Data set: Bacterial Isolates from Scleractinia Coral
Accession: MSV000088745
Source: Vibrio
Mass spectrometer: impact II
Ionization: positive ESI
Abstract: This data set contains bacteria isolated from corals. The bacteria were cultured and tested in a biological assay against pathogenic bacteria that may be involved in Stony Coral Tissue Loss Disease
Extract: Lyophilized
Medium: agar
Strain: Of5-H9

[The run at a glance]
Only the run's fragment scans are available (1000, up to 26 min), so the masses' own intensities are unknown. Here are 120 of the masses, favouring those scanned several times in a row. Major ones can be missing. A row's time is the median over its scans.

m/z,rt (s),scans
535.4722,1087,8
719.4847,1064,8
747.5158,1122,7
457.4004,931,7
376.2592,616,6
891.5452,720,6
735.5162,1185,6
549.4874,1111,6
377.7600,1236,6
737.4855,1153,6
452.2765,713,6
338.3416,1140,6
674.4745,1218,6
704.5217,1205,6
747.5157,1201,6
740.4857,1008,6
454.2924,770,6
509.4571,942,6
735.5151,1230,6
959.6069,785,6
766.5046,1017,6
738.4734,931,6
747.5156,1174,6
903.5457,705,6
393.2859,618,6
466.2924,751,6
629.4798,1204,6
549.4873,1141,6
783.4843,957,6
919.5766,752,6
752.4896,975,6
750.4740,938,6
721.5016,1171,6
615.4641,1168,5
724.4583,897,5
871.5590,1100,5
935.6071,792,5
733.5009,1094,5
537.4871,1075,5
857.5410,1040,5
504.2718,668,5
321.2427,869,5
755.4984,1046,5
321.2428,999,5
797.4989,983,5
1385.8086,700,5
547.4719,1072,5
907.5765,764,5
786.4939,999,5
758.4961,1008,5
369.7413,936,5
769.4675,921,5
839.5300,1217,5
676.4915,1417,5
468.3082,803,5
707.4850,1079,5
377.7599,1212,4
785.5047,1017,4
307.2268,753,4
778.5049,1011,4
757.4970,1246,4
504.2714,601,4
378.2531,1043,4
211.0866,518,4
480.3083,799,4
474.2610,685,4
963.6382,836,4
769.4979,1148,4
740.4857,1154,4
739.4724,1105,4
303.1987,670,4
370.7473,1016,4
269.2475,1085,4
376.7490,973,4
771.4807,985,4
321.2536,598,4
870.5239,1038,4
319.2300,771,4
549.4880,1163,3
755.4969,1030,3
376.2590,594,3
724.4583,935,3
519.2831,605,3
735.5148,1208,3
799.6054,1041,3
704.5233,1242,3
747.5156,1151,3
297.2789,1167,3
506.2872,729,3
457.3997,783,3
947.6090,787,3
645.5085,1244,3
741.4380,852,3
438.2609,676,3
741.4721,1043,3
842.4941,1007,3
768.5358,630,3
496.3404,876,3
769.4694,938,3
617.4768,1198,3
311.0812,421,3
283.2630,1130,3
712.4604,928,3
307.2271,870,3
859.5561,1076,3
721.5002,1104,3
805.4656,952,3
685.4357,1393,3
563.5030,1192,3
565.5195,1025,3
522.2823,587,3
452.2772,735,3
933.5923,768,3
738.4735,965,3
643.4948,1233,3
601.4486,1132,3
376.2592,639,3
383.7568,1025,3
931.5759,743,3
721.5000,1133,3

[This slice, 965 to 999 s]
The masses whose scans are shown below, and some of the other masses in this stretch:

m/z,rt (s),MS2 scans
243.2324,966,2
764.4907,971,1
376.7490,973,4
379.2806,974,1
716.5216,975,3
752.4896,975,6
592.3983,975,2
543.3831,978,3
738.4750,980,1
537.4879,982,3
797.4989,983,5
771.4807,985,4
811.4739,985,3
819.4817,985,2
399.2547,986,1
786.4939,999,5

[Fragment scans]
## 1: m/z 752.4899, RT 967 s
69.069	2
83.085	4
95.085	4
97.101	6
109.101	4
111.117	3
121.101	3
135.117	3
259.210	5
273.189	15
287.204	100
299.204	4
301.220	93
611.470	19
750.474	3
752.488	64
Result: Neutral losses: C2H8NO4P to 611.470. Low-mass fragments fit 97.101 C7H13+.

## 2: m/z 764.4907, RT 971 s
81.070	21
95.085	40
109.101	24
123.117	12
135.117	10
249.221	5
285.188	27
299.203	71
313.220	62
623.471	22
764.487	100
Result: Neutral losses: C2H8NO4P to 623.471. Low-mass fragments fit 135.117 C10H15+, 123.117 C9H15+, 109.101 C8H13+, 95.085 C7H11+, 81.070 C6H9+.

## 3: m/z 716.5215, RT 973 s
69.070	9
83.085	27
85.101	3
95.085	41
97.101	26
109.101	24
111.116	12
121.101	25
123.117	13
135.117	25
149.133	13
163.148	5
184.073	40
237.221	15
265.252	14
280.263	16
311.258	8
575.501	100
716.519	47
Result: Composition C39H75NO8P+; not identified further. (p = 1.00). Class: Glycerophospholipids.
Peaks:
69.070 C5H9+
83.085 C6H11+
95.085 C7H11+
97.101 C7H13+
109.101 C8H13+
111.116 C8H15+
123.117 C9H15+
135.117 C10H15+
149.133 C11H17+
163.148 C12H19+
184.073 C5H15NO4P+
237.221 C16H29O+
265.252 C18H33O+
280.263 C18H34NO+
311.258 C19H35O3+
575.501 C37H67O4+
716.519 C39H75NO8P+ (precursor)

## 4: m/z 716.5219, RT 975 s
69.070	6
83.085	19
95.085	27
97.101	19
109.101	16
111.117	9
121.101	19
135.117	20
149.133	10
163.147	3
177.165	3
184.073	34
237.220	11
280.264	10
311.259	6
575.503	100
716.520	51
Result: Composition C39H75NO8P+; not identified further. (p = 1.00). Class: Glycerophospholipids.
Peaks:
69.070 C5H9+
83.085 C6H11+
95.085 C7H11+
97.101 C7H13+
109.101 C8H13+
111.117 C8H15+
135.117 C10H15+
149.133 C11H17+
184.073 C5H15NO4P+
280.264 C18H34NO+
311.259 C19H35O3+
575.503 C37H67O4+
716.520 C39H75NO8P+ (precursor)

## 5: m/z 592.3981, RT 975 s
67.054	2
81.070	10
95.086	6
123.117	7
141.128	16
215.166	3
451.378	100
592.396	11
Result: phosphatidylethanolamine; PE 25:1; C30H58NO8P; [M+H]+. Only the total of carbons and double bonds is known.
Peaks:
81.070 C6H9+
95.086 C7H11+
123.117 C9H15+
141.128 C9H17O+
451.378 C28H51O4+
592.396 C30H59NO8P+ (precursor)

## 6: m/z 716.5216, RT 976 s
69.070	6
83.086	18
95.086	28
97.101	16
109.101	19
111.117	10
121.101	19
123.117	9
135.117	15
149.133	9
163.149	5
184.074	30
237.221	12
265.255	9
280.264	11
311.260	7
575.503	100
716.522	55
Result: Composition C39H75NO8P+; not identified further. (p = 1.00). Class: Glycerophospholipids.
Peaks:
69.070 C5H9+
83.086 C6H11+
95.086 C7H11+
97.101 C7H13+
109.101 C8H13+
111.117 C8H15+
123.117 C9H15+
135.117 C10H15+
149.133 C11H17+
163.149 C12H19+
184.074 C5H15NO4P+
237.221 C16H29O+
280.264 C18H34NO+
575.503 C37H67O4+
716.522 C39H75NO8P+ (precursor)

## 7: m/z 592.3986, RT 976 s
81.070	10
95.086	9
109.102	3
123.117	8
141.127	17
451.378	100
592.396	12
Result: phosphatidylethanolamine; PE 25:1; C30H58NO8P; [M+H]+.
Peaks:
81.070 C6H9+
95.086 C7H11+
123.117 C9H15+
141.127 C9H17O+
451.378 C28H51O4+
592.396 C30H59NO8P+ (precursor)

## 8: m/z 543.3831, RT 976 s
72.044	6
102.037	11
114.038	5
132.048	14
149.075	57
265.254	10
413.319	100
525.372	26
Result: C29H55N2O5S+; most likely C29H54N2O5S as [M+H]+. No structure assigned. (p = 0.87). Class: Fatty Acyls. A better scan would help confirm this.
Peaks:
72.044 C3H6NO+
102.037 C4H8NS+
114.038 C5H8NS+
132.048 C5H10NOS+
149.075 C5H13N2OS+
413.319 C23H45N2O2S+
525.372 C29H53N2O4S+ (H2O lost)
Candidates for C29H54N2O5S [M+H]+, with the chance of each:
CCCCCCCCC=CCCCCCCCC(=O)SCCNC(=O)CCNC(=O)C(O)C(C)(C)CO (in silico) 14%
none of these 86%

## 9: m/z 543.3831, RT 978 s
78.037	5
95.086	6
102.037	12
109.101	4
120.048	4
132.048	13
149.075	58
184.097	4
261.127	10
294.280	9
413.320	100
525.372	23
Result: C29H55N2O5S+; most likely C29H54N2O5S as [M+H]+. No structure assigned. (p = 0.89). Class: Fatty Acyls. A better scan would help confirm this.
Peaks:
78.037 C2H8NS+
95.086 C7H11+
102.037 C4H8NS+
109.101 C8H13+
120.048 C4H10NOS+
132.048 C5H10NOS+
149.075 C5H13N2OS+
184.097 C9H14NO3+
294.280 C19H36NO+
413.320 C23H45N2O2S+
525.372 C29H53N2O4S+ (H2O lost)
Candidates for C29H54N2O5S [M+H]+, with the chance of each:
CCCCCCCCC=CCCCCCCCC(=O)SCCNC(=O)CCNC(=O)C(O)C(C)(C)CO (in silico) 14%
none of these 86%

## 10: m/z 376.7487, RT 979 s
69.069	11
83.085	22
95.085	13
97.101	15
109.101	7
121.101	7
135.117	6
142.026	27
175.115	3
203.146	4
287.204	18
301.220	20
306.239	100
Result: Low-mass fragments fit 135.117 C10H15+, 109.101 C8H13+, 97.101 C7H13+, 95.085 C7H11+, 83.085 C6H11+, 69.069 C5H9+.

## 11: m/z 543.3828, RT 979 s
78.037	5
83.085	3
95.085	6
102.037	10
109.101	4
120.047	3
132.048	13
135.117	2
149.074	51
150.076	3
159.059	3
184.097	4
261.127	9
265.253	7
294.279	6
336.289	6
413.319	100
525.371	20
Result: C29H55N2O5S+; most likely C29H54N2O5S as [M+H]+. No structure assigned. (p = 0.92). Class: Fatty Acyls.
Peaks:
78.037 C2H8NS+
95.085 C7H11+
102.037 C4H8NS+
132.048 C5H10NOS+
149.074 C5H13N2OS+
265.253 C18H33O+
294.279 C19H36NO+
336.289 C21H38NO2+
413.319 C23H45N2O2S+
525.371 C29H53N2O4S+ (H2O lost)
Candidates for C29H54N2O5S [M+H]+, with the chance of each:
CCCCCCCCC=CCCCCCCCC(=O)SCCNC(=O)CCNC(=O)C(O)C(C)(C)CO (in silico) 17%
none of these 83%

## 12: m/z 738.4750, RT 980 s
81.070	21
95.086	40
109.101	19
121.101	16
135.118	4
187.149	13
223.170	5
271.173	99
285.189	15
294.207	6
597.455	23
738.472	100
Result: Neutral losses: C2H8NO4P to 597.455. Low-mass fragments fit 109.101 C8H13+, 95.086 C7H11+, 81.070 C6H9+.

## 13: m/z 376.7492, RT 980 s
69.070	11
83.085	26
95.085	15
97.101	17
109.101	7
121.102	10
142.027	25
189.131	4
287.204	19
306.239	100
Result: Low-mass fragments fit 109.101 C8H13+, 97.101 C7H13+, 95.085 C7H11+, 83.085 C6H11+, 69.070 C5H9+.

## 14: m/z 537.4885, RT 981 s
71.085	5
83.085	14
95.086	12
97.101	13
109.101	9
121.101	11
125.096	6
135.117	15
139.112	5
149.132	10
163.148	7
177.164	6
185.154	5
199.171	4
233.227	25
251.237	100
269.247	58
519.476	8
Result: Composition C34H65O4+; not identified further. (p = 1.00). Class: Fatty Acyls.
Peaks:
71.085 C5H11+
83.085 C6H11+
95.086 C7H11+
97.101 C7H13+
109.101 C8H13+
125.096 C8H13O+
135.117 C10H15+
139.112 C9H15O+
149.132 C11H17+
163.148 C12H19+
177.164 C13H21+
185.154 C11H21O2+
233.227 C17H29+
251.237 C17H31O+
269.247 C17H33O2+
519.476 C34H63O3+ (H2O lost)

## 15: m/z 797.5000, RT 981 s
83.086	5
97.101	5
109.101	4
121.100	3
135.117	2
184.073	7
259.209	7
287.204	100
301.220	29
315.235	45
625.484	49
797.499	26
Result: Low-mass fragments fit 97.101 C7H13+, 83.086 C6H11+.

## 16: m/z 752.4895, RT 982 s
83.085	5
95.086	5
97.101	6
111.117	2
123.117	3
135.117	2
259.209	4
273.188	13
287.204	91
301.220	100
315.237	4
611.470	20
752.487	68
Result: Neutral losses: C2H8NO4P to 611.470. Low-mass fragments fit 97.101 C7H13+.

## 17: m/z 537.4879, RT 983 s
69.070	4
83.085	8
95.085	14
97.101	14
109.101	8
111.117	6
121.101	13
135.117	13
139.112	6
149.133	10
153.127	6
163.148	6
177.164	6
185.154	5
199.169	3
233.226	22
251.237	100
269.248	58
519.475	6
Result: Composition C34H65O4+; not identified further. (p = 1.00). Class: Fatty Acyls.
Peaks:
83.085 C6H11+
95.085 C7H11+
97.101 C7H13+
109.101 C8H13+
111.117 C8H15+
135.117 C10H15+
139.112 C9H15O+
149.133 C11H17+
153.127 C10H17O+
163.148 C12H19+
177.164 C13H21+
185.154 C11H21O2+
233.226 C17H29+
251.237 C17H31O+
269.248 C17H33O2+
519.475 C34H63O3+ (H2O lost)

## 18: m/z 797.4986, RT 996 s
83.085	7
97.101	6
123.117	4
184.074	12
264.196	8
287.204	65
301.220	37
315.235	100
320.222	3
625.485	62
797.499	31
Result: Low-mass fragments fit 97.101 C7H13+, 83.085 C6H11+.

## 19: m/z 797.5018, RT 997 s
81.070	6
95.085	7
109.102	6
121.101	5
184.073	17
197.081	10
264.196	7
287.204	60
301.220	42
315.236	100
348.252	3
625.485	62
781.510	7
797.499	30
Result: Low-mass fragments fit 109.102 C8H13+, 95.085 C7H11+, 81.070 C6H9+.

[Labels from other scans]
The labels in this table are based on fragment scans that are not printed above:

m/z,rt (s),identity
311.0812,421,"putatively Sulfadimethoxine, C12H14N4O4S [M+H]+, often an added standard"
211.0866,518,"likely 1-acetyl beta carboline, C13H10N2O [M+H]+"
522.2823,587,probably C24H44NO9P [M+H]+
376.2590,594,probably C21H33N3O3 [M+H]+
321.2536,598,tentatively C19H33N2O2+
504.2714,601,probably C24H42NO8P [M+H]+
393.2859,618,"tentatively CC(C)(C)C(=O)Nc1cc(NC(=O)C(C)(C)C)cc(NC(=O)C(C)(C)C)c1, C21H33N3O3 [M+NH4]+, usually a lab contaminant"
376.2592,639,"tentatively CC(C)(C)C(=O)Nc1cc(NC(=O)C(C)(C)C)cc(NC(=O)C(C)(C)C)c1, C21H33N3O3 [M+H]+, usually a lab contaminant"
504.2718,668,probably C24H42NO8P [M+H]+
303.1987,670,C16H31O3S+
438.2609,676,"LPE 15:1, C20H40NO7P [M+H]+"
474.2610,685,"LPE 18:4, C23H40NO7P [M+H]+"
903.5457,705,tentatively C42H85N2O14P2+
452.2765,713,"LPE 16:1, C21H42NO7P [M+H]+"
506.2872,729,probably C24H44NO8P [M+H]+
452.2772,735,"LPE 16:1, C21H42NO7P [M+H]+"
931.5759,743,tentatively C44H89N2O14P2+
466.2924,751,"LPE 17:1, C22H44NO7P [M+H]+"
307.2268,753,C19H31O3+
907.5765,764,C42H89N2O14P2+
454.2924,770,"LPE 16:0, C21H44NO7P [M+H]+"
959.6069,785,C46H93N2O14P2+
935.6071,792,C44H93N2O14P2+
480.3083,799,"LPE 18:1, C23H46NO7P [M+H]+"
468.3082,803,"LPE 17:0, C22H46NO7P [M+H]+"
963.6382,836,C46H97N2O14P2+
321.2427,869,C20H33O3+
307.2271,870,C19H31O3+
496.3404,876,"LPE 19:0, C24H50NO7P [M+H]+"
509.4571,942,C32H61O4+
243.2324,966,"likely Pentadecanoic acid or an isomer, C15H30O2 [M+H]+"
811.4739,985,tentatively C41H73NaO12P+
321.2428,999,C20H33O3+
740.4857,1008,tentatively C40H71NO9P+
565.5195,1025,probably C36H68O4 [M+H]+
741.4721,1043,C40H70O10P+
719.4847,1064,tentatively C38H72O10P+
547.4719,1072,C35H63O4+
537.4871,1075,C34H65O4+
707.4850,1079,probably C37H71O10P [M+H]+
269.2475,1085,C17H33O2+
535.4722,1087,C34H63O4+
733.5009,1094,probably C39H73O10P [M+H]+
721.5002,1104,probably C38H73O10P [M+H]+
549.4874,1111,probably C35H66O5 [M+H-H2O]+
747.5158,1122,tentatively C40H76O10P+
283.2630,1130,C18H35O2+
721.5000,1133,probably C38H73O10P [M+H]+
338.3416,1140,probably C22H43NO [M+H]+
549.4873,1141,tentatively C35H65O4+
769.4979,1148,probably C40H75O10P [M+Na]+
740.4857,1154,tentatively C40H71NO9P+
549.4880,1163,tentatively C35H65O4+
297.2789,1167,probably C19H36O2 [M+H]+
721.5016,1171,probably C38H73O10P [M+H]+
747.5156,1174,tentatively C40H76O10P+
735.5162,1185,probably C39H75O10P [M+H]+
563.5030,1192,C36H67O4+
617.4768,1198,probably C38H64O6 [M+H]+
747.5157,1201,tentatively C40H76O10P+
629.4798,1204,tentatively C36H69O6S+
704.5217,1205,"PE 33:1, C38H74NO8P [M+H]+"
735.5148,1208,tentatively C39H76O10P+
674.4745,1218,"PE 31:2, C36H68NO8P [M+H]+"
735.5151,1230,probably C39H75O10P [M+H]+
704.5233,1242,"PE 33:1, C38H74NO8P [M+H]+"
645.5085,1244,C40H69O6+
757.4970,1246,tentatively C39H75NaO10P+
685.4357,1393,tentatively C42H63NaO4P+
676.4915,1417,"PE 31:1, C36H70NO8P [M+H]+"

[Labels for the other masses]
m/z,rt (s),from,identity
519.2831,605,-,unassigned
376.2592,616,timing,"probably [M+H]+ of the molecule that gives 393.2859 (C21H33N3O3), usually a lab contaminant"
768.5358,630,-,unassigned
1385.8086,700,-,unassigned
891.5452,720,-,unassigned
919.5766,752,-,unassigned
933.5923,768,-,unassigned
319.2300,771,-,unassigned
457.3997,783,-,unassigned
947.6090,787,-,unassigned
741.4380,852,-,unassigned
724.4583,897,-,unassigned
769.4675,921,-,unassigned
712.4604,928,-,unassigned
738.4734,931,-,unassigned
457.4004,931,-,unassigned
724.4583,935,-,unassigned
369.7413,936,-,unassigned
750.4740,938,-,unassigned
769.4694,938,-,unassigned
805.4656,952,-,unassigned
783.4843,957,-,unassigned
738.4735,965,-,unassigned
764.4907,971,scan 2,unassigned
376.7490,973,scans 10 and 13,unassigned
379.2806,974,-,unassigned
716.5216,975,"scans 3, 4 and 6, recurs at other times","C39H75NO8P+ (perhaps background, or a peak's tail)"
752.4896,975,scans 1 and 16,unassigned
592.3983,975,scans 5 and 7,"PE 25:1, C30H58NO8P [M+H]+"
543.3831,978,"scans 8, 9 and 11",probably C29H54N2O5S [M+H]+
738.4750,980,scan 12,unassigned
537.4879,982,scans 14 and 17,C34H65O4+
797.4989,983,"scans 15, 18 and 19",unassigned
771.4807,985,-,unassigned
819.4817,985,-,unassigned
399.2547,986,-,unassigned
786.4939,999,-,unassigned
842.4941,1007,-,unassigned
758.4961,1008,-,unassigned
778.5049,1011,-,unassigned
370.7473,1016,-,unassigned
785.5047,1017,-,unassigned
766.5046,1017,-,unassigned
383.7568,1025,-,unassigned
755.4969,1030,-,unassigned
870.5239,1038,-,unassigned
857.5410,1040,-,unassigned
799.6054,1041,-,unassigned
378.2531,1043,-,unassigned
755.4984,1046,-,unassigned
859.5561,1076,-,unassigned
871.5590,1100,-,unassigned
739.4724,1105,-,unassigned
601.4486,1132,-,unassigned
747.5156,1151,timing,probably [M+H]+ of the molecule that gives 769.4979 (C40H75O10P)
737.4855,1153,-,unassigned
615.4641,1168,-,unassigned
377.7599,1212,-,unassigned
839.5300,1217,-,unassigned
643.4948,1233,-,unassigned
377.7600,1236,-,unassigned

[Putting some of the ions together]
- At 618 s, 2 masses probably come from one molecule, tentatively CC(C)(C)C(=O)Nc1cc(NC(=O)C(C)(C)C)cc(NC(=O)C(C)(C)C)c1 (C21H33N3O3), usually a lab contaminant: 393.2859 [M+NH4]+ and 376.2592 [M+H]+.
- At 1148 s, 2 masses probably come from one molecule, C40H75O10P: 769.4979 [M+Na]+ and 747.5156 [M+H]+.